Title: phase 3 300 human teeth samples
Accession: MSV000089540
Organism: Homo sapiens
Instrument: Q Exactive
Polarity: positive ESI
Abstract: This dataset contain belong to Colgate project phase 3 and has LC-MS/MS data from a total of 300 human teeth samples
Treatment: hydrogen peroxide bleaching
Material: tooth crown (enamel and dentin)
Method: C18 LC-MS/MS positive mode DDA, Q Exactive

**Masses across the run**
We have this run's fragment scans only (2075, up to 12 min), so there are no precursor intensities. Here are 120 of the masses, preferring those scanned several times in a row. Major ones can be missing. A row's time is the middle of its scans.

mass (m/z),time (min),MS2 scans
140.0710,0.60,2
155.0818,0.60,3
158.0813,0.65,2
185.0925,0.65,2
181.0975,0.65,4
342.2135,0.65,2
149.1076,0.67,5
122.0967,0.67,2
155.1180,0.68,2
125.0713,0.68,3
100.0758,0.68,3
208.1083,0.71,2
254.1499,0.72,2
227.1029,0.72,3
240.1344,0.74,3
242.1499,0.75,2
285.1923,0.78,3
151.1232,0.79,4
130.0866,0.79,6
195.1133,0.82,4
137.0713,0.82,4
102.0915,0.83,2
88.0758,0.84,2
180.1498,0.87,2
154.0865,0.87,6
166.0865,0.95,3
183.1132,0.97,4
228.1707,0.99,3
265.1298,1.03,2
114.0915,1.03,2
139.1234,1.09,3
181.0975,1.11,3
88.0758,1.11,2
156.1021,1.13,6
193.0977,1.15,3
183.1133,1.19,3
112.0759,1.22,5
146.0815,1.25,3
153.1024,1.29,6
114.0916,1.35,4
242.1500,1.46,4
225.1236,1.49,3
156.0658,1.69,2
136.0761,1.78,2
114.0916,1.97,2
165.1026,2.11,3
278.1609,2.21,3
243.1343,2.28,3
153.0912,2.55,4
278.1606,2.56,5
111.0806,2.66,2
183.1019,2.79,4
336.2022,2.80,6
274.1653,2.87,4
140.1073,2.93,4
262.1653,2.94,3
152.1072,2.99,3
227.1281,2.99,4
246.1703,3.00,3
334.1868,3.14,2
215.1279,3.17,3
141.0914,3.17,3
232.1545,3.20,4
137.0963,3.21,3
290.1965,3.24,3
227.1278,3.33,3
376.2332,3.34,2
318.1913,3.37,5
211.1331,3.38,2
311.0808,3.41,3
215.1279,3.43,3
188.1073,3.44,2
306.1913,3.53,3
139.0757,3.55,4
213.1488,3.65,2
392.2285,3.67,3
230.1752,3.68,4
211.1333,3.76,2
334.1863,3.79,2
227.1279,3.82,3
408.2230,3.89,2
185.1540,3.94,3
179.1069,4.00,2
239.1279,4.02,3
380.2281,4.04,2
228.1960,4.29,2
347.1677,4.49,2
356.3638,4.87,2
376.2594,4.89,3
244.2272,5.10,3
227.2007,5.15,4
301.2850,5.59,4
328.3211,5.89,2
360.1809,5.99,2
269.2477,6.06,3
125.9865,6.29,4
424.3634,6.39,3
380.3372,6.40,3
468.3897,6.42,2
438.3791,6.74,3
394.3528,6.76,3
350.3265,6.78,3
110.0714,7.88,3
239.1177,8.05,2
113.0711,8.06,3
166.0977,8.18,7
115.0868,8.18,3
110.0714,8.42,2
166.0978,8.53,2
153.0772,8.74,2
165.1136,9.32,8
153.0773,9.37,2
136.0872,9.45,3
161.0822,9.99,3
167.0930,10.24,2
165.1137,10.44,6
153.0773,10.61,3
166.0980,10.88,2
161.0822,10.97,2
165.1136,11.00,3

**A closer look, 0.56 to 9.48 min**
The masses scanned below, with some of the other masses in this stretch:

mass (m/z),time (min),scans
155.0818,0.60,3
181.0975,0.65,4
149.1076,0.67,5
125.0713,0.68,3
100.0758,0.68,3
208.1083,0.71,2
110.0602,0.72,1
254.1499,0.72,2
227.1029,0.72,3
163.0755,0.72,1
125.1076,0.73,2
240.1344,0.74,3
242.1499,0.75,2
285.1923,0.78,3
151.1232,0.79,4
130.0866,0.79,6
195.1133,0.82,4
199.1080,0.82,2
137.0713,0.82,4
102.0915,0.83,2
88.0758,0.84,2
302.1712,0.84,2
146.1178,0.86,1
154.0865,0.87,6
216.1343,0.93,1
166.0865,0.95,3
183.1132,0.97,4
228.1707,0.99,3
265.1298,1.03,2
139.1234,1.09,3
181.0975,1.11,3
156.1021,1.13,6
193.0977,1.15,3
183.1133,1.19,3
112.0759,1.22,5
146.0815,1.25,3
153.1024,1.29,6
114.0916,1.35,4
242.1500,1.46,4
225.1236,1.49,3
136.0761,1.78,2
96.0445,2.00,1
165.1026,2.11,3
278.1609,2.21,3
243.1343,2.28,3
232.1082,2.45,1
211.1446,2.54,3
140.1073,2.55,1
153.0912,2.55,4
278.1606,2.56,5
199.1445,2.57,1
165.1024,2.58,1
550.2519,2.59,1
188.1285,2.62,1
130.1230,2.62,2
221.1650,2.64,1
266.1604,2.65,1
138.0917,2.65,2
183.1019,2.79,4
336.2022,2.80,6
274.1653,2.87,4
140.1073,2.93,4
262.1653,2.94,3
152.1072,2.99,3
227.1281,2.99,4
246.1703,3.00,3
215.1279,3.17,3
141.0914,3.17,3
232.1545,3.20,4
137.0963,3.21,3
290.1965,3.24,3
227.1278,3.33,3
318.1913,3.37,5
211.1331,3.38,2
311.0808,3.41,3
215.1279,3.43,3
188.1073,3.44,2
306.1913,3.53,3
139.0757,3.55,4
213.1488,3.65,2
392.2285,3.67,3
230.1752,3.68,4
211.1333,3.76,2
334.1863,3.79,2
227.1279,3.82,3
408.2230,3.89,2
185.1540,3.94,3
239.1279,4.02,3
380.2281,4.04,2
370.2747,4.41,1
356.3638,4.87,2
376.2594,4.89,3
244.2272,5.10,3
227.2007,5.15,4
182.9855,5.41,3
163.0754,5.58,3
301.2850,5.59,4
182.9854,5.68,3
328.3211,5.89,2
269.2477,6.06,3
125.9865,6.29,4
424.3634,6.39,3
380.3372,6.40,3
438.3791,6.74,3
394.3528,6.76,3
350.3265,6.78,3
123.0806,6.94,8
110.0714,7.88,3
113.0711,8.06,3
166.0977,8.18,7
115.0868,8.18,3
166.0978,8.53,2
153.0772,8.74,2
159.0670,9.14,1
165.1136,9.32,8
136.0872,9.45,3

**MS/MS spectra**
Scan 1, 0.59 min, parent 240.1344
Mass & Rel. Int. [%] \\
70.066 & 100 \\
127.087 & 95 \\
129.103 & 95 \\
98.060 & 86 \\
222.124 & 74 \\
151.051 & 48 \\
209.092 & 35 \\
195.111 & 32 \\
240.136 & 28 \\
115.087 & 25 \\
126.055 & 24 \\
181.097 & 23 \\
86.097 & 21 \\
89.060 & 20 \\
C11H18N3O3+; most likely C11H17N3O3 as [M+H]+. No structure assigned. Estimated probability 0.90. Class: Carboxylic acids and derivatives.
Peak formulas, by exact mass: 70.066 = C4H8N+ loss of C7H10N2O3; 86.097 = C5H12N+ loss of C6H6N2O3; 98.060 = C5H8NO+ loss of C6H10N2O2; 115.087 = C5H11N2O+ loss of C6H7NO2; 126.055 = C6H8NO2+ loss of C5H10N2O; 127.087 = C6H11N2O+ loss of C5H7NO2; 129.103 = C6H13N2O+ loss of C5H5NO2; 151.051 = C7H7N2O2+ loss of C4H11NO; 181.097 = C9H13N2O2+ loss of C2H5NO; 209.092 = C10H13N2O3+ loss of CH5N; 222.124 = C11H16N3O2+ loss of H2O; 240.136 = C11H18N3O3+ (precursor)

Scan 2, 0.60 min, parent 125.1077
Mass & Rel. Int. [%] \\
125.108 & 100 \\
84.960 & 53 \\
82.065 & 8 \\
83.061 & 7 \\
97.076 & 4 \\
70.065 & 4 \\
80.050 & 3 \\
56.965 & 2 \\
Best ion formula, uncertain: C7H13N2+.

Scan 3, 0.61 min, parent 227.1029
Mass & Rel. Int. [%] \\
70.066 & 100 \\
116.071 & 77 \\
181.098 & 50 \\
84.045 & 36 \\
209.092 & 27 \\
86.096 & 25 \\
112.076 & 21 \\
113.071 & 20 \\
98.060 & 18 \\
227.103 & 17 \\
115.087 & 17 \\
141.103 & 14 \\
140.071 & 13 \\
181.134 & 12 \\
C10H15N2O4+; most likely C10H14N2O4 as [M+H]+. No structure assigned. Estimated probability 0.97. Class: Carboxylic acids and derivatives.
Peak formulas, by exact mass: 70.066 = C4H8N+ loss of C6H7NO4; 84.045 = C4H6NO+ loss of C6H9NO3; 86.096 = C5H12N+ loss of C5H3NO4; 98.060 = C5H8NO+ loss of C5H7NO3; 112.076 = C6H10NO+ loss of C4H5NO3; 113.071 = C5H9N2O+ loss of C5H6O3; 115.087 = C5H11N2O+ loss of C5H4O3; 116.071 = C5H10NO2+ loss of C5H5NO2; 140.071 = C7H10NO2+ loss of C3H5NO2; 141.103 = C7H13N2O+ loss of C3H2O3; 181.098 = C9H13N2O2+ loss of CH2O2; 209.092 = C10H13N2O3+ loss of H2O; 227.103 = C10H15N2O4+ (precursor)

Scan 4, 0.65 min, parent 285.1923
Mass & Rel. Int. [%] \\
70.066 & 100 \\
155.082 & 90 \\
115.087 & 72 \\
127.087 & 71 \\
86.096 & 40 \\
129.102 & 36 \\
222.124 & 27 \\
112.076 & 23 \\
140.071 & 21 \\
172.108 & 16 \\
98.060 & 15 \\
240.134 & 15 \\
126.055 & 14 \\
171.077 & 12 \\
C13H25N4O3+; most likely C13H24N4O3 as [M+H]+. No structure assigned. Estimated probability 0.90.
Peak formulas, by exact mass: 70.066 = C4H8N+; 86.096 = C5H12N+ loss of C8H13N3O3; 98.060 = C5H8NO+ loss of C8H17N3O2; 112.076 = C6H10NO+ loss of C7H15N3O2; 115.087 = C5H11N2O+ loss of C8H14N2O2; 126.055 = C6H8NO2+ loss of C7H17N3O; 127.087 = C6H11N2O+ loss of C7H14N2O2; 129.102 = C6H13N2O+ loss of C7H12N2O2; 140.071 = C7H10NO2+ loss of C6H15N3O; 155.082 = C7H11N2O2+ loss of C6H14N2O; 171.077 = C7H11N2O3+ loss of C6H14N2; 172.108 = C7H14N3O2+ loss of C6H11NO; 222.124 = C11H16N3O2+; 240.134 = C11H18N3O3+ loss of C2H7N

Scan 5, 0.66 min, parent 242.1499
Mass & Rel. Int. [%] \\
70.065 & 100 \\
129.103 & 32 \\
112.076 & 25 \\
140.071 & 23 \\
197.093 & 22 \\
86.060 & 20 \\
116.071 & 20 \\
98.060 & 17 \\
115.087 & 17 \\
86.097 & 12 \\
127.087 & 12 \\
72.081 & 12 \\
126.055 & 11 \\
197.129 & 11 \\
C11H20N3O3+; most likely C11H19N3O3 as [M+H]+. No structure assigned. Estimated probability 0.85. Class: Carboxylic acids and derivatives.
Peak formulas, by exact mass: 70.065 = C4H8N+ loss of C7H12N2O3; 72.081 = C4H10N+ loss of C7H10N2O3; 86.060 = C4H8NO+ loss of C7H12N2O2; 86.097 = C5H12N+ loss of C6H8N2O3; 98.060 = C5H8NO+ loss of C6H12N2O2; 112.076 = C6H10NO+ loss of C5H10N2O2; 115.087 = C5H11N2O+ loss of C6H9NO2; 116.071 = C5H10NO2+ loss of C6H10N2O; 126.055 = C6H8NO2+ loss of C5H12N2O; 127.087 = C6H11N2O+ loss of C5H9NO2; 129.103 = C6H13N2O+ loss of C5H7NO2; 140.071 = C7H10NO2+ loss of C4H10N2O; 197.093 = C9H13N2O3+ loss of C2H7N; 197.129 = C10H17N2O2+ loss of CH3NO

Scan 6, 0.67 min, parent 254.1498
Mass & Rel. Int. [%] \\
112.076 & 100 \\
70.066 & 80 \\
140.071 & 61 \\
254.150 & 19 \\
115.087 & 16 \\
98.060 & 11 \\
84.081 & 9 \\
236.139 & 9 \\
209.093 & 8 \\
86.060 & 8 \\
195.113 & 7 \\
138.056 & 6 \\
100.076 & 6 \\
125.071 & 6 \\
C12H20N3O3+; most likely C12H19N3O3 as [M+H]+. No structure assigned. Estimated probability 0.91. Class: Carboxylic acids and derivatives.
Candidates for C12H19N3O3 [M+H]+, with the chance of each: CC(=O)N1CCCC1C(=O)N1CCCC1C(N)=O 0.49; CC=C(NC(=O)C1CCCN1C(C)=O)C(=O)NC 0.03; other 0.48
Peak formulas, by exact mass: 70.066 = C4H8N+ loss of C8H12N2O3; 84.081 = C5H10N+ loss of C7H10N2O3; 86.060 = C4H8NO+ loss of C8H12N2O2; 98.060 = C5H8NO+ loss of C7H12N2O2; 100.076 = C5H10NO+ loss of C7H10N2O2; 112.076 = C6H10NO+ loss of C6H10N2O2; 115.087 = C5H11N2O+ loss of C7H9NO2; 125.071 = C6H9N2O+ loss of C6H11NO2; 138.056 = C7H8NO2+ loss of C5H12N2O; 140.071 = C7H10NO2+ loss of C5H10N2O; 195.113 = C10H15N2O2+ loss of C2H5NO; 209.093 = C10H13N2O3+ loss of C2H7N; 236.139 = C12H18N3O2+ loss of H2O; 254.150 = C12H20N3O3+ (precursor)

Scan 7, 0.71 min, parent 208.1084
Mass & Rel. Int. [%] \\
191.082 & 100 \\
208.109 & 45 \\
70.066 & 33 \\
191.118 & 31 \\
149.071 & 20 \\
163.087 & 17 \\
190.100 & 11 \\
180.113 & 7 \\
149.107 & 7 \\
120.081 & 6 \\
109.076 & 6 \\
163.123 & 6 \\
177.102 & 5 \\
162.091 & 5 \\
The ion is C10H14N3O2+. Estimated probability 0.99.
Peak formulas, by exact mass: 70.066 = C4H8N+ loss of C6H6N2O2; 109.076 = C6H9N2+ loss of C4H5NO2; 120.081 = C8H10N+ loss of C2H4N2O2; 149.071 = C8H9N2O+ loss of C2H5NO; 149.107 = C9H13N2+ loss of CHNO2; 163.087 = C9H11N2O+ loss of CH3NO; 180.113 = C9H14N3O+ loss of CO; 191.082 = C10H11N2O2+ loss of NH3; 208.109 = C10H14N3O2+ (precursor)

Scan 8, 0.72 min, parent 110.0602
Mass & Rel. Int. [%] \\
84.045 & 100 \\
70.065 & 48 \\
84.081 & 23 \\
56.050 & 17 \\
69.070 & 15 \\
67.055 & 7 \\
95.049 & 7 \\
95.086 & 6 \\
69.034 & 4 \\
The ion is C6H8NO+. Estimated probability 1.00.
Peak formulas, by exact mass: 56.050 = C3H6N+ loss of C3H2O; 67.055 = C5H7+ loss of HNCO; 69.034 = C4H5O+ loss of C2H3N; 84.045 = C4H6NO+ loss of C2H2

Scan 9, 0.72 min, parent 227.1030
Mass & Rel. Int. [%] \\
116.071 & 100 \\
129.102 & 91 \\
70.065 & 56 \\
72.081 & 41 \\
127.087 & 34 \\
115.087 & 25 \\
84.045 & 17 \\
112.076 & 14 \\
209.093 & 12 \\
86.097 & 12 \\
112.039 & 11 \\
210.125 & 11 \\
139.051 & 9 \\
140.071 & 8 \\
C10H15N2O4+; most likely C10H14N2O4 as [M+H]+. No structure assigned. Estimated probability 0.98. Class: Carboxylic acids and derivatives.
Peak formulas, by exact mass: 70.065 = C4H8N+ loss of C6H7NO4; 72.081 = C4H10N+ loss of C6H5NO4; 84.045 = C4H6NO+ loss of C6H9NO3; 86.097 = C5H12N+ loss of C5H3NO4; 112.039 = C5H6NO2+ loss of C5H9NO2; 112.076 = C6H10NO+ loss of C4H5NO3; 115.087 = C5H11N2O+ loss of C5H4O3; 116.071 = C5H10NO2+ loss of C5H5NO2; 127.087 = C6H11N2O+ loss of C4H4O3; 129.102 = C6H13N2O+ loss of C4H2O3; 139.051 = C6H7N2O2+ loss of C4H8O2; 140.071 = C7H10NO2+ loss of C3H5NO2; 209.093 = C10H13N2O3+ loss of H2O

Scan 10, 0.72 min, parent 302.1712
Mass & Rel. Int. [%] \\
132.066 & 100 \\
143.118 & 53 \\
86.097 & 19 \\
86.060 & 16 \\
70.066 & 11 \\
C13H24N3O5+; most likely C13H23N3O5 as [M+H]+. No structure assigned. Estimated probability 0.98. Class: Carboxylic acids and derivatives.
Candidates for C13H23N3O5 [M+H]+, with the chance of each: CC(C)CC(NC(=O)CN)C(=O)N1CC(O)CC1C(=O)O 0.27; CCC(C)C(NC(=O)CN)C(=O)N1CC(O)CC1C(=O)O (in silico) 0.06; other 0.67
Peak formulas, by exact mass: 70.066 = C4H8N+; 86.060 = C4H8NO+; 86.097 = C5H12N+; 132.066 = C5H10NO3+ loss of C8H14N2O2; 143.118 = C7H15N2O+ loss of C6H9NO4

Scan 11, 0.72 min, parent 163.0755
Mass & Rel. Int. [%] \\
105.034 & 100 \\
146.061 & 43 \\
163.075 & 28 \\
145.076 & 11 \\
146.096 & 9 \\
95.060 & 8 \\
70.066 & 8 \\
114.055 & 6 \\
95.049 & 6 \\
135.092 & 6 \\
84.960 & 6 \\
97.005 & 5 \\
The ion is C10H11O2+. May be an in-source fragment. Estimated probability 1.00.
Peak formulas, by exact mass: 95.049 = C6H7O+ loss of C4H4O; 105.034 = C7H5O+ loss of C3H6O; 163.075 = C10H11O2+ (precursor)

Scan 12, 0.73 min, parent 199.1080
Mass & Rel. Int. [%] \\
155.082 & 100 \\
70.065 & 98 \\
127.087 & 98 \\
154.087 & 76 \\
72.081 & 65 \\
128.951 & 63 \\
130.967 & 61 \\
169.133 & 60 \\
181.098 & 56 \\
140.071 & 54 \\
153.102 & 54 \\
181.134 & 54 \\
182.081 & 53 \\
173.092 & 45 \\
The ion is C9H15N2O3+. Estimated probability 0.99.
Peak formulas, by exact mass: 70.065 = C4H8N+ loss of C5H7NO3; 72.081 = C4H10N+ loss of C5H5NO3; 127.087 = C6H11N2O+ loss of C3H4O2; 140.071 = C7H10NO2+ loss of C2H5NO; 153.102 = C8H13N2O+ loss of CH2O2; 154.087 = C8H12NO2+ loss of CH3NO; 155.082 = C7H11N2O2+ loss of C2H4O; 173.092 = C7H13N2O3+ loss of C2H2; 181.098 = C9H13N2O2+ loss of H2O; 182.081 = C9H12NO3+ loss of NH3

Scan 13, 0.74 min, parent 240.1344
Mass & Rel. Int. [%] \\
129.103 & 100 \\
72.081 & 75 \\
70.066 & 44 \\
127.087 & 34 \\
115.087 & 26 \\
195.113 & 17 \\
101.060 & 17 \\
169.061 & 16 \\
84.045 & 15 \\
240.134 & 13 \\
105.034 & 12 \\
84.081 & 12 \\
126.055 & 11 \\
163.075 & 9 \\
The ion is C11H18N3O3+. Estimated probability 0.98.
Peak formulas, by exact mass: 70.066 = C4H8N+ loss of C7H10N2O3; 72.081 = C4H10N+ loss of C7H8N2O3; 84.045 = C4H6NO+ loss of C7H12N2O2; 84.081 = C5H10N+ loss of C6H8N2O3; 101.060 = C5H9O2+ loss of C6H9N3O; 105.034 = C7H5O+ loss of C4H13N3O2; 115.087 = C5H11N2O+ loss of C6H7NO2; 126.055 = C6H8NO2+ loss of C5H10N2O; 127.087 = C6H11N2O+ loss of C5H7NO2; 129.103 = C6H13N2O+ loss of C5H5NO2; 163.075 = C10H11O2+ loss of CH7N3O; 169.061 = C7H9N2O3+ loss of C4H9N; 195.113 = C10H15N2O2+ loss of CH3NO; 240.134 = C11H18N3O3+ (precursor)

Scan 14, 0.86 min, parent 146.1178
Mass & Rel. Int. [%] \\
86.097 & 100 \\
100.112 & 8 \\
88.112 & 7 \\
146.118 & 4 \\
The ion is C7H16NO2+. Estimated probability 1.00. Class: Carboxylic acids and derivatives.
Peak formulas, by exact mass: 86.097 = C5H12N+ loss of C2H4O2; 88.112 = C5H14N+ loss of C2H2O2; 100.112 = C6H14N+ loss of CH2O2; 146.118 = C7H16NO2+ (precursor)

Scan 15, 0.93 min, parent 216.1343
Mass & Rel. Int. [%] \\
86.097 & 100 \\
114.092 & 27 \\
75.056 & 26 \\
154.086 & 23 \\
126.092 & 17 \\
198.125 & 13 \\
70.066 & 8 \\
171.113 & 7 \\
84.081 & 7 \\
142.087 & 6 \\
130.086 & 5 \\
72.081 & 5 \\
C9H18N3O3+; most likely C9H17N3O3 as [M+H]+. No structure assigned. Estimated probability 0.76. Class: Carboxylic acids and derivatives.
Candidates for C9H17N3O3 [M+H]+, with the chance of each: N-(2-amino-2-oxoethyl)-2-formamido-4-methylpentanamide, CC(C)CC(NC=O)C(=O)NCC(N)=O 0.07; CCC(C)C(NC=O)C(=O)NCC(N)=O (in silico) 0.06; other 0.87
Peak formulas, by exact mass: 70.066 = C4H8N+ loss of C5H10N2O3; 72.081 = C4H10N+ loss of C5H8N2O3; 75.056 = C2H7N2O+ loss of C7H11NO2; 84.081 = C5H10N+ loss of C4H8N2O3; 86.097 = C5H12N+ loss of C4H6N2O3; 114.092 = C6H12NO+ loss of C3H6N2O2; 126.092 = C7H12NO+ loss of C2H6N2O2; 130.086 = C6H12NO2+ loss of C3H6N2O; 142.087 = C7H12NO2+ loss of C2H6N2O; 154.086 = C8H12NO2+ loss of CH6N2O; 171.113 = C8H15N2O2+ loss of CH3NO; 198.125 = C9H16N3O2+ loss of H2O

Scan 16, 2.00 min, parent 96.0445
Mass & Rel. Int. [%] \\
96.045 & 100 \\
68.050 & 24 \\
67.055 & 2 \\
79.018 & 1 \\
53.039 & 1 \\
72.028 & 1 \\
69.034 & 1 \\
The ion is C5H6NO+. Estimated probability 0.99.
Peak formulas, by exact mass: 53.039 = C4H5+ loss of HNCO; 68.050 = C4H6N+ loss of CO; 69.034 = C4H5O+ loss of HCN; 79.018 = C5H3O+ loss of NH3; 96.045 = C5H6NO+ (precursor)

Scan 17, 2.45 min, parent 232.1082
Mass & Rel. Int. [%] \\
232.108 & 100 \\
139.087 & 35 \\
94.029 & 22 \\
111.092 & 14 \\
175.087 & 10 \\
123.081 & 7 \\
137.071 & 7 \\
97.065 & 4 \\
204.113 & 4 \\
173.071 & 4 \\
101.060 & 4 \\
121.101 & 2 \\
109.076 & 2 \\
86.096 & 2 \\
C12H14N3O2+; most likely C12H13N3O2 as [M+H]+. No structure assigned. Estimated probability 0.97.
Peak formulas, by exact mass: 94.029 = C5H4NO+ loss of C7H10N2O; 97.065 = C6H9O+ loss of C6H5N3O; 101.060 = C5H9O2+ loss of C7H5N3; 109.076 = C6H9N2+ loss of C6H5NO2; 111.092 = C6H11N2+ loss of C6H3NO2; 121.101 = C9H13+ loss of C3HN3O2; 123.081 = C8H11O+ loss of C4H3N3O; 137.071 = C7H9N2O+ loss of C5H5NO; 139.087 = C7H11N2O+ loss of C5H3NO; 173.071 = C10H9N2O+ loss of C2H5NO; 175.087 = C10H11N2O+ loss of C2H3NO; 204.113 = C11H14N3O+ loss of CO; 232.108 = C12H14N3O2+ (precursor)

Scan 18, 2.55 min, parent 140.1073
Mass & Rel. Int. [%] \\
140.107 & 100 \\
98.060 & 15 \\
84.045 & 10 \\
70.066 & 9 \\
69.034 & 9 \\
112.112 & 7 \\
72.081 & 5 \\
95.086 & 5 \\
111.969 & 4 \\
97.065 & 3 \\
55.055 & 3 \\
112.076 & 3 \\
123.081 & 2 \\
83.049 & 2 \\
The ion is C8H14NO+. Estimated probability 0.95.
Peak formulas, by exact mass: 55.055 = C4H7+ loss of C4H7NO; 69.034 = C4H5O+ loss of C4H9N; 70.066 = C4H8N+ loss of C4H6O; 72.081 = C4H10N+ loss of C4H4O; 83.049 = C5H7O+ loss of C3H7N; 84.045 = C4H6NO+ loss of C4H8; 95.086 = C7H11+ loss of CH3NO; 97.065 = C6H9O+ loss of C2H5N; 98.060 = C5H8NO+ loss of C3H6; 112.076 = C6H10NO+ loss of C2H4; 112.112 = C7H14N+ loss of CO; 123.081 = C8H11O+ loss of NH3; 140.107 = C8H14NO+ (precursor)

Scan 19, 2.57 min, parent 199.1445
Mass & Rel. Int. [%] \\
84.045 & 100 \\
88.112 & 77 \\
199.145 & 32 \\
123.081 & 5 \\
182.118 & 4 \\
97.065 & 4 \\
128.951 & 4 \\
The ion is C10H19N2O2+. Estimated probability 0.99. Class: Carboxylic acids and derivatives.
Peak formulas, by exact mass: 84.045 = C4H6NO+ loss of C6H13NO; 88.112 = C5H14N+ loss of C5H5NO2; 97.065 = C6H9O+ loss of C4H10N2O; 123.081 = C8H11O+ loss of C2H8N2O; 182.118 = C10H16NO2+ loss of NH3; 199.145 = C10H19N2O2+ (precursor)

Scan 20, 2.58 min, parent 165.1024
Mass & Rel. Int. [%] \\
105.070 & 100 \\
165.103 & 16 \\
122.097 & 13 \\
The ion is C9H13N2O+. Estimated probability 1.00.
Candidates for C9H12N2O [M+H]+, with the chance of each: Phenethylurea, NC(=O)NCCc1ccccc1 0.28; other 0.72
Peak formulas, by exact mass: 105.070 = C8H9+ loss of CH4N2O; 122.097 = C8H12N+ loss of HNCO; 165.103 = C9H13N2O+ (precursor)

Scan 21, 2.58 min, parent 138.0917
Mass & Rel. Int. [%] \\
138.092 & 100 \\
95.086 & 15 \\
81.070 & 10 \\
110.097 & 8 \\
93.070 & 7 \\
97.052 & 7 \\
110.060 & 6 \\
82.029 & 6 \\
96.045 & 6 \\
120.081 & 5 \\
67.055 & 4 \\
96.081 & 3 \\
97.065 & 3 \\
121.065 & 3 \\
The ion is C8H12NO+. Estimated probability 0.99.
Peak formulas, by exact mass: 67.055 = C5H7+ loss of C3H5NO; 81.070 = C6H9+ loss of C2H3NO; 82.029 = C4H4NO+ loss of C4H8; 93.070 = C7H9+ loss of CH3NO; 95.086 = C7H11+ loss of HNCO; 96.045 = C5H6NO+ loss of C3H6; 96.081 = C6H10N+ loss of C2H2O; 97.065 = C6H9O+ loss of C2H3N; 110.060 = C6H8NO+ loss of C2H4; 110.097 = C7H12N+ loss of CO; 120.081 = C8H10N+ loss of H2O; 121.065 = C8H9O+ loss of NH3; 138.092 = C8H12NO+ (precursor)

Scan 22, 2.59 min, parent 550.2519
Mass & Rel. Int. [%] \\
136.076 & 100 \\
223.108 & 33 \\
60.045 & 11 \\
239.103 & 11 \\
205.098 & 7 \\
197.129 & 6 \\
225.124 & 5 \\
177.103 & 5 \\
C25H36N5O9+; most likely C25H35N5O9 as [M+H]+. No structure assigned. Estimated probability 0.98. Class: Polypeptides.
Candidates for C25H35N5O9 [M+H]+, with the chance of each: CC(C)CC(NC(=O)C1CCC(=O)N1)C(=O)NC(CO)C(=O)NC(Cc1ccc(O)cc1)C(=O)NCC(=O)O (in silico) 0.12; CCC(C)C(NC(=O)C1CCC(=O)N1)C(=O)NC(CO)C(=O)NC(Cc1ccc(O)cc1)C(=O)NCC(=O)O (in silico) 0.04; other 0.84
Peak formulas, by exact mass: 60.045 = C2H6NO+; 136.076 = C8H10NO+; 177.103 = C10H13N2O+; 197.129 = C10H17N2O2+; 205.098 = C11H13N2O2+; 223.108 = C11H15N2O3+; 225.124 = C11H17N2O3+; 239.103 = C11H15N2O4+

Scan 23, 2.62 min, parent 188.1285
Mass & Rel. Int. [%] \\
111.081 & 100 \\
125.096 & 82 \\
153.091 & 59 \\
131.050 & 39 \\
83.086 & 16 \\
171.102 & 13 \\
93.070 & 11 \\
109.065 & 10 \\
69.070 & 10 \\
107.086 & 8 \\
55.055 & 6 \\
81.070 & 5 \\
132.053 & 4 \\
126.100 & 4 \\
The ion is C9H18NO3+. Estimated probability 1.00. Class: Lactones.
Peak formulas, by exact mass: 55.055 = C4H7+ loss of C5H11NO3; 69.070 = C5H9+ loss of C4H9NO3; 81.070 = C6H9+ loss of C3H9NO3; 83.086 = C6H11+ loss of C3H7NO3; 93.070 = C7H9+; 107.086 = C8H11+; 109.065 = C7H9O+; 111.081 = C7H11O+ loss of C2H7NO2; 125.096 = C8H13O+ loss of CH5NO2; 153.091 = C9H13O2+ loss of H2O + NH3; 171.102 = C9H15O3+ loss of NH3

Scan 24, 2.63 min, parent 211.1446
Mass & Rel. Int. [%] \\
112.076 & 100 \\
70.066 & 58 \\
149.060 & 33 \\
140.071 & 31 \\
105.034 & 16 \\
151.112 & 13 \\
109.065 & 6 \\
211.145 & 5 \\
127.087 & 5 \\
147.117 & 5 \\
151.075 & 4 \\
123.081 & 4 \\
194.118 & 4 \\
C11H19N2O2+; most likely C11H18N2O2 as [M+H]+. No structure assigned. Estimated probability 0.97. Class: Carboxylic acids and derivatives.
Peak formulas, by exact mass: 70.066 = C4H8N+ loss of C7H11NO2; 105.034 = C7H5O+; 109.065 = C7H9O+ loss of C4H10N2O; 112.076 = C6H10NO+ loss of C5H9NO; 123.081 = C8H11O+ loss of C3H8N2O; 127.087 = C6H11N2O+ loss of C5H8O; 140.071 = C7H10NO2+ loss of C4H9N; 151.075 = C9H11O2+ loss of C2H8N2; 151.112 = C10H15O+ loss of CH4N2O; 194.118 = C11H16NO2+ loss of NH3; 211.145 = C11H19N2O2+ (precursor)

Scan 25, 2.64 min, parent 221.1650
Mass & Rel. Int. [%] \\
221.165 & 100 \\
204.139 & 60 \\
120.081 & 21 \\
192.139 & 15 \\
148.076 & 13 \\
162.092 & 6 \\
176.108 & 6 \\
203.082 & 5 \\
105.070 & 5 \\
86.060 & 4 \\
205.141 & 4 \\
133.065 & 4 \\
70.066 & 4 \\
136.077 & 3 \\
C13H21N2O+; most likely C13H20N2O as [M+H]+. No structure assigned. Estimated probability 0.84.
Peak formulas, by exact mass: 70.066 = C4H8N+ loss of C9H13NO; 86.060 = C4H8NO+ loss of C9H13N; 105.070 = C8H9+ loss of C5H12N2O; 120.081 = C8H10N+ loss of C5H11NO; 133.065 = C9H9O+ loss of C4H12N2; 136.077 = C8H10NO+ loss of C5H11N; 148.076 = C9H10NO+ loss of C4H11N; 162.092 = C10H12NO+ loss of C3H9N; 176.108 = C11H14NO+ loss of C2H7N; 192.139 = C12H18NO+ loss of CH3N; 204.139 = C13H18NO+ loss of NH3; 221.165 = C13H21N2O+ (precursor)

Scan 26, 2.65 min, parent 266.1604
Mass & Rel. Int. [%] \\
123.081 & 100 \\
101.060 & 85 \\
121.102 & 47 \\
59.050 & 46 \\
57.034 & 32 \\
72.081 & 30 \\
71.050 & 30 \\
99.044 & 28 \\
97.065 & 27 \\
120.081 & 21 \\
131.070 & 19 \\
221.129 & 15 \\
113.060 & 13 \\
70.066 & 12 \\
The ion is C11H24NO6+. Estimated probability 0.99.
Peak formulas, by exact mass: 57.034 = C3H5O+; 59.050 = C3H7O+; 71.050 = C4H7O+ loss of C7H17NO5; 97.065 = C6H9O+; 99.044 = C5H7O2+; 101.060 = C5H9O2+ loss of C6H15NO4; 113.060 = C6H9O2+; 121.102 = C9H13+; 123.081 = C8H11O+; 131.070 = C6H11O3+ loss of C5H13NO3

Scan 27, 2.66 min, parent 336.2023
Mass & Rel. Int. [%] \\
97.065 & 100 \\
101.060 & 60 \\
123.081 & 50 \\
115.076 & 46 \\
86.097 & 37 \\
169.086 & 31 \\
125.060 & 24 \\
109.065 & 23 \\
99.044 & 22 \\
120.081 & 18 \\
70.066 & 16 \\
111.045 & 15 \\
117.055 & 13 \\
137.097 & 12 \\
The ion is C15H30NO7+. Estimated probability 0.98.
Peak formulas, by exact mass: 97.065 = C6H9O+; 99.044 = C5H7O2+; 101.060 = C5H9O2+; 109.065 = C7H9O+; 111.045 = C6H7O2+; 115.076 = C6H11O2+; 117.055 = C5H9O3+; 123.081 = C8H11O+; 125.060 = C7H9O2+; 137.097 = C9H13O+; 169.086 = C9H13O3+

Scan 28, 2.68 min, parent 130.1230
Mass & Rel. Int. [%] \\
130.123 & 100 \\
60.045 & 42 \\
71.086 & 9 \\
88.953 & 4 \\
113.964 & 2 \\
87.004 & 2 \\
C7H16NO+; most likely C7H15NO as [M+H]+. No structure assigned. Estimated probability 0.95.
Candidates for C7H15NO [M+H]+, with the chance of each: N-pentylacetamide, CCCCCNC(C)=O 0.07; N-(3-Methylbutyl)acetamide, CC(=O)NCCC(C)C 0.04; other 0.89
Peak formulas, by exact mass: 60.045 = C2H6NO+ loss of C5H10; 71.086 = C5H11+ loss of C2H5NO; 130.123 = C7H16NO+ (precursor)

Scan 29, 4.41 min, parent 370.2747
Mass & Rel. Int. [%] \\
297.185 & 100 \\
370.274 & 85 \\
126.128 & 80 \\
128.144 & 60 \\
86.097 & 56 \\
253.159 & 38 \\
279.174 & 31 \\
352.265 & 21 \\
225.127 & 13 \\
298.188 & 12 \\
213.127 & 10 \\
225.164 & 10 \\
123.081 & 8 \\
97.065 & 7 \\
Best ion formula, uncertain: C24H36NO2+. Estimated probability 0.76.
Peak formulas, by exact mass: 86.097 = C5H12N+; 97.065 = C6H9O+; 123.081 = C8H11O+; 126.128 = C8H16N+; 128.144 = C8H18N+; 213.127 = C15H17O+ loss of C9H19NO; 225.127 = C16H17O+ loss of C8H19NO; 225.164 = C17H21+ loss of C7H15NO2; 253.159 = C18H21O+ loss of C6H15NO; 297.185 = C20H25O2+ loss of C4H11N; 352.265 = C24H34NO+ loss of H2O; 370.274 = C24H36NO2+ (precursor)

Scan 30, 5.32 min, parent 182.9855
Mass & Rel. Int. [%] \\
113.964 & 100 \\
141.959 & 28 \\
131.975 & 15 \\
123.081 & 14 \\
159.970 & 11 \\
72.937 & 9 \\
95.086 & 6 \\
Reads as inorganic or metal-containing ion. Estimated probability 0.80.

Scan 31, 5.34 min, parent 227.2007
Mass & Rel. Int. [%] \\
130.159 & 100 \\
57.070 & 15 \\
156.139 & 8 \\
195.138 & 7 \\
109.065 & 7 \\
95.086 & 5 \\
C14H27O2+; most likely C14H26O2 as [M+H]+. No structure assigned. Some main peaks are unassigned, so the spectrum may be mixed.

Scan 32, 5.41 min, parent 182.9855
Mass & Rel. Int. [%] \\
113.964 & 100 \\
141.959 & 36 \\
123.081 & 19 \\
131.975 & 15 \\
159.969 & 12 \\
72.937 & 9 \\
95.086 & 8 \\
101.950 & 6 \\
Reads as inorganic or metal-containing ion. Estimated probability 0.80.

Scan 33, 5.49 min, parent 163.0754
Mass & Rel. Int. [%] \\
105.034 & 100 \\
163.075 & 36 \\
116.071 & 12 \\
C10H11O2+; most likely C10H10O2 as [M+H]+. No structure assigned. Estimated probability 0.87.
Candidates for C10H10O2 [M+H]+, with the chance of each: Allyl benzoate, C=CCOC(=O)c1ccccc1 0.25; Benzoylacetone, CC(=O)CC(=O)c1ccccc1 0.09; 1-(7-methoxycyclohepta-1,3,4,6-tetraen-1-yl)ethanone, COC1=CC=C=CC=C1C(C)=O 0.08; other 0.58
Peak formulas, by exact mass: 105.034 = C7H5O+ loss of C3H6O; 163.075 = C10H11O2+ (precursor)

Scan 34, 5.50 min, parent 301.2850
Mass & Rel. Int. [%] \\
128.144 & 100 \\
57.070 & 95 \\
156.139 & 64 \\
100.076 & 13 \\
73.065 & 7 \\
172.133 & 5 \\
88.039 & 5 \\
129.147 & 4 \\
C17H37N2O2+; most likely C17H36N2O2 as [M+H]+. No structure assigned. Estimated probability 0.87.
Peak formulas, by exact mass: 57.070 = C4H9+; 73.065 = C4H9O+; 88.039 = C3H6NO2+; 100.076 = C5H10NO+; 128.144 = C8H18N+ loss of C9H19NO2; 156.139 = C9H18NO+ loss of C8H19NO; 172.133 = C9H18NO2+ loss of C8H19N

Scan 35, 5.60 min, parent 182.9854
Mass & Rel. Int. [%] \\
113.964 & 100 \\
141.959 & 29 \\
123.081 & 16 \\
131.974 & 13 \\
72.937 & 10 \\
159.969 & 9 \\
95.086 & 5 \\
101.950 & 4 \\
Reads as inorganic or metal-containing ion. Estimated probability 0.80.

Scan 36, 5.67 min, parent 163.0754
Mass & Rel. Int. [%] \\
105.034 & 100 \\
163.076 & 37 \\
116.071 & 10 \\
C10H11O2+; most likely C10H10O2 as [M+H]+. No structure assigned. A better scan would help confirm this. Estimated probability 0.82.
Candidates for C10H10O2 [M+H]+, with the chance of each: Allyl benzoate, C=CCOC(=O)c1ccccc1 0.23; Benzoylacetone, CC(=O)CC(=O)c1ccccc1 0.09; 1-(7-methoxycyclohepta-1,3,4,6-tetraen-1-yl)ethanone, COC1=CC=C=CC=C1C(C)=O 0.03; other 0.65
Peak formulas, by exact mass: 105.034 = C7H5O+ loss of C3H6O; 163.076 = C10H11O2+ (precursor)

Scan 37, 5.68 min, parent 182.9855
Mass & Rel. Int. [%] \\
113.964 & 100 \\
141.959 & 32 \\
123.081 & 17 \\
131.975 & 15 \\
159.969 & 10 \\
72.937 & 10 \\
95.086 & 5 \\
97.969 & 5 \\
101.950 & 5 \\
Reads as inorganic or metal-containing ion. Estimated probability 0.80.

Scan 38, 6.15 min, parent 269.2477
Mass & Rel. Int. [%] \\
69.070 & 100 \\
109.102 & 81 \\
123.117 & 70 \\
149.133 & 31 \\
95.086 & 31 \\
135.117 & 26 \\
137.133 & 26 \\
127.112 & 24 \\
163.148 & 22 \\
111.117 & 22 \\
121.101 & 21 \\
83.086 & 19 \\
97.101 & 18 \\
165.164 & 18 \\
C17H33O2+; most likely C17H32O2 as [M+H]+. No structure assigned. Estimated probability 0.86.
Candidates for C17H32O2 [M+H]+, with the chance of each: CC(O)CC1C(C)(O)CCC2C(C)(C)CCCC21C 0.16; other 0.84
Peak formulas, by exact mass: 69.070 = C5H9+; 83.086 = C6H11+ loss of C11H22O2; 95.086 = C7H11+ loss of C10H22O2; 97.101 = C7H13+ loss of C10H20O2; 109.102 = C8H13+ loss of C9H20O2; 111.117 = C8H15+ loss of C9H18O2; 121.101 = C9H13+; 123.117 = C9H15+ loss of C8H18O2; 127.112 = C8H15O+ loss of C9H18O; 135.117 = C10H15+; 137.133 = C10H17+ loss of C7H16O2; 165.164 = C12H21+ loss of C5H12O2

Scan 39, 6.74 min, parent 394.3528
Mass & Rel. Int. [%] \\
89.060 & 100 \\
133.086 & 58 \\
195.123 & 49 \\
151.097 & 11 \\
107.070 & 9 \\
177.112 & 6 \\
C21H48NO5+; most likely C21H44O5 as [M+NH4]+. No structure assigned. Estimated probability 0.98. Class: Organooxygen compounds.
Candidates for C21H44O5 [M+NH4]+, with the chance of each: 2-[2-[2-(2-tridecoxyethoxy)ethoxy]ethoxy]ethanol, CCCCCCCCCCCCCOCCOCCOCCOCCO 0.13; 2-[2-[2-(2-tridecan-7-yloxyethoxy)ethoxy]ethoxy]ethanol, CCCCCCC(CCCCCC)OCCOCCOCCOCCO 0.06; CCCCCCCCCCCC(C)OCCOCCOCCOCCO (in silico) 0.04; other 0.77
Peak formulas, by exact mass: 107.070 = C4H11O3+; 151.097 = C6H15O4+; 195.123 = C8H19O5+ loss of C13H29N

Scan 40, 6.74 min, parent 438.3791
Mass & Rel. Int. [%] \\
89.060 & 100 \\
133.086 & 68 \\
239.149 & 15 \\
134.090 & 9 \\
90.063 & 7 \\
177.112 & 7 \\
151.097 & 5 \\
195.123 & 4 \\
C23H52NO6+; most likely C23H48O6 as [M+NH4]+. No structure assigned. Estimated probability 0.90. Class: Organooxygen compounds.
Candidates for C23H48O6 [M+NH4]+, with the chance of each: 2-[2-[2-[2-(2-tridecoxyethoxy)ethoxy]ethoxy]ethoxy]ethanol, CCCCCCCCCCCCCOCCOCCOCCOCCOCCO 0.13; CCCCCCCCCCCC(C)OCCOCCOCCOCCOCCO (in silico) 0.08; CCCCCCCC(CCCCC)OCCOCCOCCOCCOCCO 0.03; other 0.76
Peak formulas, by exact mass: 151.097 = C6H15O4+; 195.123 = C8H19O5+; 239.149 = C10H23O6+ loss of C13H29N

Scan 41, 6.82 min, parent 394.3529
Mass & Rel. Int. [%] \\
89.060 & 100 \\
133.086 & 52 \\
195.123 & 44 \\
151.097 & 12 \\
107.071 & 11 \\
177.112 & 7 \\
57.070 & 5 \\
C21H48NO5+; most likely C21H44O5 as [M+NH4]+. No structure assigned. Estimated probability 0.97. Class: Organooxygen compounds.
Candidates for C21H44O5 [M+NH4]+, with the chance of each: 2-[2-[2-(2-tridecoxyethoxy)ethoxy]ethoxy]ethanol, CCCCCCCCCCCCCOCCOCCOCCOCCO 0.13; 2-[2-[2-(2-tridecan-7-yloxyethoxy)ethoxy]ethoxy]ethanol, CCCCCCC(CCCCCC)OCCOCCOCCOCCO 0.06; CCCCCCCCCCCC(C)OCCOCCOCCOCCO (in silico) 0.04; other 0.77
Peak formulas, by exact mass: 57.070 = C4H9+; 107.071 = C4H11O3+; 151.097 = C6H15O4+; 195.123 = C8H19O5+ loss of C13H29N

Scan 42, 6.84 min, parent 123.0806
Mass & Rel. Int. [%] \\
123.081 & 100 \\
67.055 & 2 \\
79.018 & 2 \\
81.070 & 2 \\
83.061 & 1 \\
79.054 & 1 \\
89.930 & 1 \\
C8H11O+; most likely C8H10O as [M+H]+. No structure assigned. Estimated probability 0.99.
Candidates for C8H10O [M+H]+, with the chance of each: 4-Methylbenzyl alcohol, Cc1ccc(CO)cc1 0.27; 1,3-dimethyl-2-oxabicyclo[3.2.0]hepta-3,6-diene, CC1=CC2C=CC2(C)O1 0.06; 3-methylbenzyl alcohol, Cc1cccc(CO)c1 0.05; other 0.62
Peak formulas, by exact mass: 67.055 = C5H7+ loss of C3H4O; 79.018 = C5H3O+ loss of C3H8; 79.054 = C6H7+ loss of C2H4O; 81.070 = C6H9+ loss of C2H2O; 123.081 = C8H11O+ (precursor)

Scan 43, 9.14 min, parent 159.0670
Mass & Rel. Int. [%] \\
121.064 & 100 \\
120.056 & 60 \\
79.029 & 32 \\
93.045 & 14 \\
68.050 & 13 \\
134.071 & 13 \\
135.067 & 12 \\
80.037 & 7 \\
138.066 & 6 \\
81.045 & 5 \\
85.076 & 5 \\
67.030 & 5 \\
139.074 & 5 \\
The ion is best explained as C8H7N4+.
Peak formulas, by exact mass: 67.030 = C3H3N2+ loss of C5H4N2; 79.029 = C4H3N2+ loss of C4H4N2; 81.045 = C4H5N2+ loss of C4H2N2; 93.045 = C5H5N2+ loss of C3H2N2; 120.056 = C6H6N3+ loss of C2HN

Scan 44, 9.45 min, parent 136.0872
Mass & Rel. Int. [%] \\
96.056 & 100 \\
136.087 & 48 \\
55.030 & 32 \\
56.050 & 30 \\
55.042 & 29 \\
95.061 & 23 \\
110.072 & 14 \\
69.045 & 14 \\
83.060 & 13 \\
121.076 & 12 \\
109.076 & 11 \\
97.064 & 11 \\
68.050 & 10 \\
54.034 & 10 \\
The ion is C7H10N3+. Estimated probability 0.98.
Peak formulas, by exact mass: 54.034 = C3H4N+ loss of C4H6N2; 55.030 = C2H3N2+ loss of C5H7N; 56.050 = C3H6N+ loss of C4H4N2; 68.050 = C4H6N+ loss of C3H4N2; 69.045 = C3H5N2+ loss of C4H5N; 83.060 = C4H7N2+ loss of C3H3N; 95.061 = C5H7N2+ loss of C2H3N; 96.056 = C4H6N3+ loss of C3H4; 109.076 = C6H9N2+ loss of HCN; 110.072 = C5H8N3+ loss of C2H2; 136.087 = C7H10N3+ (precursor)

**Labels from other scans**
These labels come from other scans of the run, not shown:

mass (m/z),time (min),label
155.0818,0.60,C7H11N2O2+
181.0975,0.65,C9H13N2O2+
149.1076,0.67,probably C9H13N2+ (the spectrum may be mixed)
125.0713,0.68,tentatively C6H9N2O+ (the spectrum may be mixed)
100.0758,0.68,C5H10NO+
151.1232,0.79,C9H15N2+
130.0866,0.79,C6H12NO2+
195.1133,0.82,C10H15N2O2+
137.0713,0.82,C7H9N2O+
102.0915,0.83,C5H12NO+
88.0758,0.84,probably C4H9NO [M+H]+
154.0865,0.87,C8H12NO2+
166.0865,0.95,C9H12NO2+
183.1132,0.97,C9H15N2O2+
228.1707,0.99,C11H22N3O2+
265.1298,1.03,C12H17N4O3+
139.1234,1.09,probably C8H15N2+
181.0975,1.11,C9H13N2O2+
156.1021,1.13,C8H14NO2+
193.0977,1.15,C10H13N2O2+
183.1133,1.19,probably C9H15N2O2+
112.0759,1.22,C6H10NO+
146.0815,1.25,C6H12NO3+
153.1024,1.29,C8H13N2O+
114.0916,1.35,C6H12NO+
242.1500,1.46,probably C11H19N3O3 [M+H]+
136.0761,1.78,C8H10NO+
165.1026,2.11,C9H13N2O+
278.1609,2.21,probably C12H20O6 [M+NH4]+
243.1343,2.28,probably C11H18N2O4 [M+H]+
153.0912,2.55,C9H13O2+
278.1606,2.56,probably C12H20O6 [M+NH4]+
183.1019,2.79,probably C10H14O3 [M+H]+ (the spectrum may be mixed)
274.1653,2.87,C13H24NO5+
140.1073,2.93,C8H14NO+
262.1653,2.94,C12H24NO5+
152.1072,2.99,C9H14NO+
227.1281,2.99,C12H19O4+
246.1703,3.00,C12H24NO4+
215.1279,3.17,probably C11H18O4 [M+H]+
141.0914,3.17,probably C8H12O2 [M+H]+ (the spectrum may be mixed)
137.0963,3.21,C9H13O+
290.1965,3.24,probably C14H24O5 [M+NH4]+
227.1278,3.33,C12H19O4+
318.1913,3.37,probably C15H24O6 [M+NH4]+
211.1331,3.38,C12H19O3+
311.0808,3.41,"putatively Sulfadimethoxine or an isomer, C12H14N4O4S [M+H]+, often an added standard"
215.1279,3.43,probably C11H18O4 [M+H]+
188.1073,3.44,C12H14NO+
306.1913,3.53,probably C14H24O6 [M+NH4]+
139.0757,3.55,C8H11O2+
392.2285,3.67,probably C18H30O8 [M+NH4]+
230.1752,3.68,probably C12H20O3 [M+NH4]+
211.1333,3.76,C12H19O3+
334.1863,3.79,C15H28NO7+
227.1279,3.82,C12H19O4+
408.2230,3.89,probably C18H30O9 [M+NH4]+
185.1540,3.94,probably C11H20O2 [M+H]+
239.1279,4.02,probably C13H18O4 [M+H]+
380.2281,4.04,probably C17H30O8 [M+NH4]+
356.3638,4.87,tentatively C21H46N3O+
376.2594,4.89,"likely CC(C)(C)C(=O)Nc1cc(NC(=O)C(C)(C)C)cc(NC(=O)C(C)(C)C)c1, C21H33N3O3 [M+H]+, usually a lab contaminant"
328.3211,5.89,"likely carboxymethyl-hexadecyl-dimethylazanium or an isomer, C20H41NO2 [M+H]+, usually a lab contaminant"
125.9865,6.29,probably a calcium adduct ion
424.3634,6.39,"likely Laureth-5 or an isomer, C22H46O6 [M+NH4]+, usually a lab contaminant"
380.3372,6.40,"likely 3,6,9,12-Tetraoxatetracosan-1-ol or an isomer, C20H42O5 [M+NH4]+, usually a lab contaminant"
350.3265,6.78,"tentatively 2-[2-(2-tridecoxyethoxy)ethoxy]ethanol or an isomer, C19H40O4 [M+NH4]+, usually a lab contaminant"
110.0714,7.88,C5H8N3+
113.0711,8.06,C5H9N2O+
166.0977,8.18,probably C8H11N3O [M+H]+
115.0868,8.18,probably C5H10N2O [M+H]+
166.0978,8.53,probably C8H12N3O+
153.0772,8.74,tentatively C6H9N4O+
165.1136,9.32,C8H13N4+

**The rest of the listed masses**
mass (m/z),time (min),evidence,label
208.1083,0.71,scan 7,C10H14N3O2+
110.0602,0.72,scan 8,C6H8NO+
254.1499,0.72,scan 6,probably C12H19N3O3 [M+H]+
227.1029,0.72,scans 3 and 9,probably C10H14N2O4 [M+H]+
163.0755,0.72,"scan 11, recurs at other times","C10H11O2+ (perhaps background, or a peak's tail)"
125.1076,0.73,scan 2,tentatively C7H13N2+
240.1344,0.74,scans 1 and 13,probably C11H17N3O3 [M+H]+
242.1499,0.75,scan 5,probably C11H19N3O3 [M+H]+
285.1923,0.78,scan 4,probably C13H24N4O3 [M+H]+
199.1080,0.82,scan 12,C9H15N2O3+
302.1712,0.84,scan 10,probably C13H23N3O5 [M+H]+
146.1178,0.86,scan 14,C7H16NO2+
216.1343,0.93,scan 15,probably C9H17N3O3 [M+H]+
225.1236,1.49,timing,probably [M+H-NH3]+ of the molecule that gives 242.1500 (C11H19N3O3)
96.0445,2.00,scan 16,C5H6NO+
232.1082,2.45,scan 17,probably C12H13N3O2 [M+H]+
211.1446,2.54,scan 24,probably C11H18N2O2 [M+H]+
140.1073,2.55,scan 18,C8H14NO+
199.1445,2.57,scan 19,C10H19N2O2+
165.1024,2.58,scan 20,C9H13N2O+
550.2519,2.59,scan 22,probably C25H35N5O9 [M+H]+
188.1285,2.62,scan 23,C9H18NO3+
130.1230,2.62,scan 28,probably C7H15NO [M+H]+
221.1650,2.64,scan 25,probably C13H20N2O [M+H]+
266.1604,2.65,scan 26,C11H24NO6+
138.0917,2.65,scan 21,C8H12NO+
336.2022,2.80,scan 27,C15H30NO7+
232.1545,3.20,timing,probably [M+NH4]+ of the molecule that gives 215.1279 (C11H18O4)
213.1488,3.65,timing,probably [M+H]+ of the molecule that gives 230.1752 (C12H20O3)
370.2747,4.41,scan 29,tentatively C24H36NO2+
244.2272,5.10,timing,probably [M+NH4]+ of the molecule that gives 227.2007 (C14H26O2)
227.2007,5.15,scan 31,probably C14H26O2 [M+H]+ (the spectrum may be mixed)
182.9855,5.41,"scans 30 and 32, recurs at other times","probably an inorganic or metal-containing ion (perhaps background, or a peak's tail)"
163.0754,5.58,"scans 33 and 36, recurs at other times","probably C10H10O2 [M+H]+ (perhaps background, or a peak's tail)"
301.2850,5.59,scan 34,probably C17H36N2O2 [M+H]+
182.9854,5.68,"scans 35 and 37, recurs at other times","probably an inorganic or metal-containing ion (perhaps background, or a peak's tail)"
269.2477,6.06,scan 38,probably C17H32O2 [M+H]+
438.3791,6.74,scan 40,probably C23H48O6 [M+NH4]+
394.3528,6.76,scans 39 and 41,probably C21H44O5 [M+NH4]+
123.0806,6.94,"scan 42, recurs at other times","probably C8H10O [M+H]+ (perhaps background, or a peak's tail)"
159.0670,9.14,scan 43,C8H7N4+
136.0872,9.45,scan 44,C7H10N3+

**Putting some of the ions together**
- At 1.46 min, 2 masses probably come from one molecule, C11H19N3O3: 242.1500 [M+H]+ and 225.1236 [M+H-NH3]+.
- At 3.17 min, 2 masses probably come from one molecule, C11H18O4: 215.1279 [M+H]+ and 232.1545 [M+NH4]+.
- At 3.68 min, 2 masses probably come from one molecule, C12H20O3: 230.1752 [M+NH4]+ and 213.1488 [M+H]+.
- At 5.15 min, 2 masses probably come from one molecule, C14H26O2: 227.2007 [M+H]+ and 244.2272 [M+NH4]+.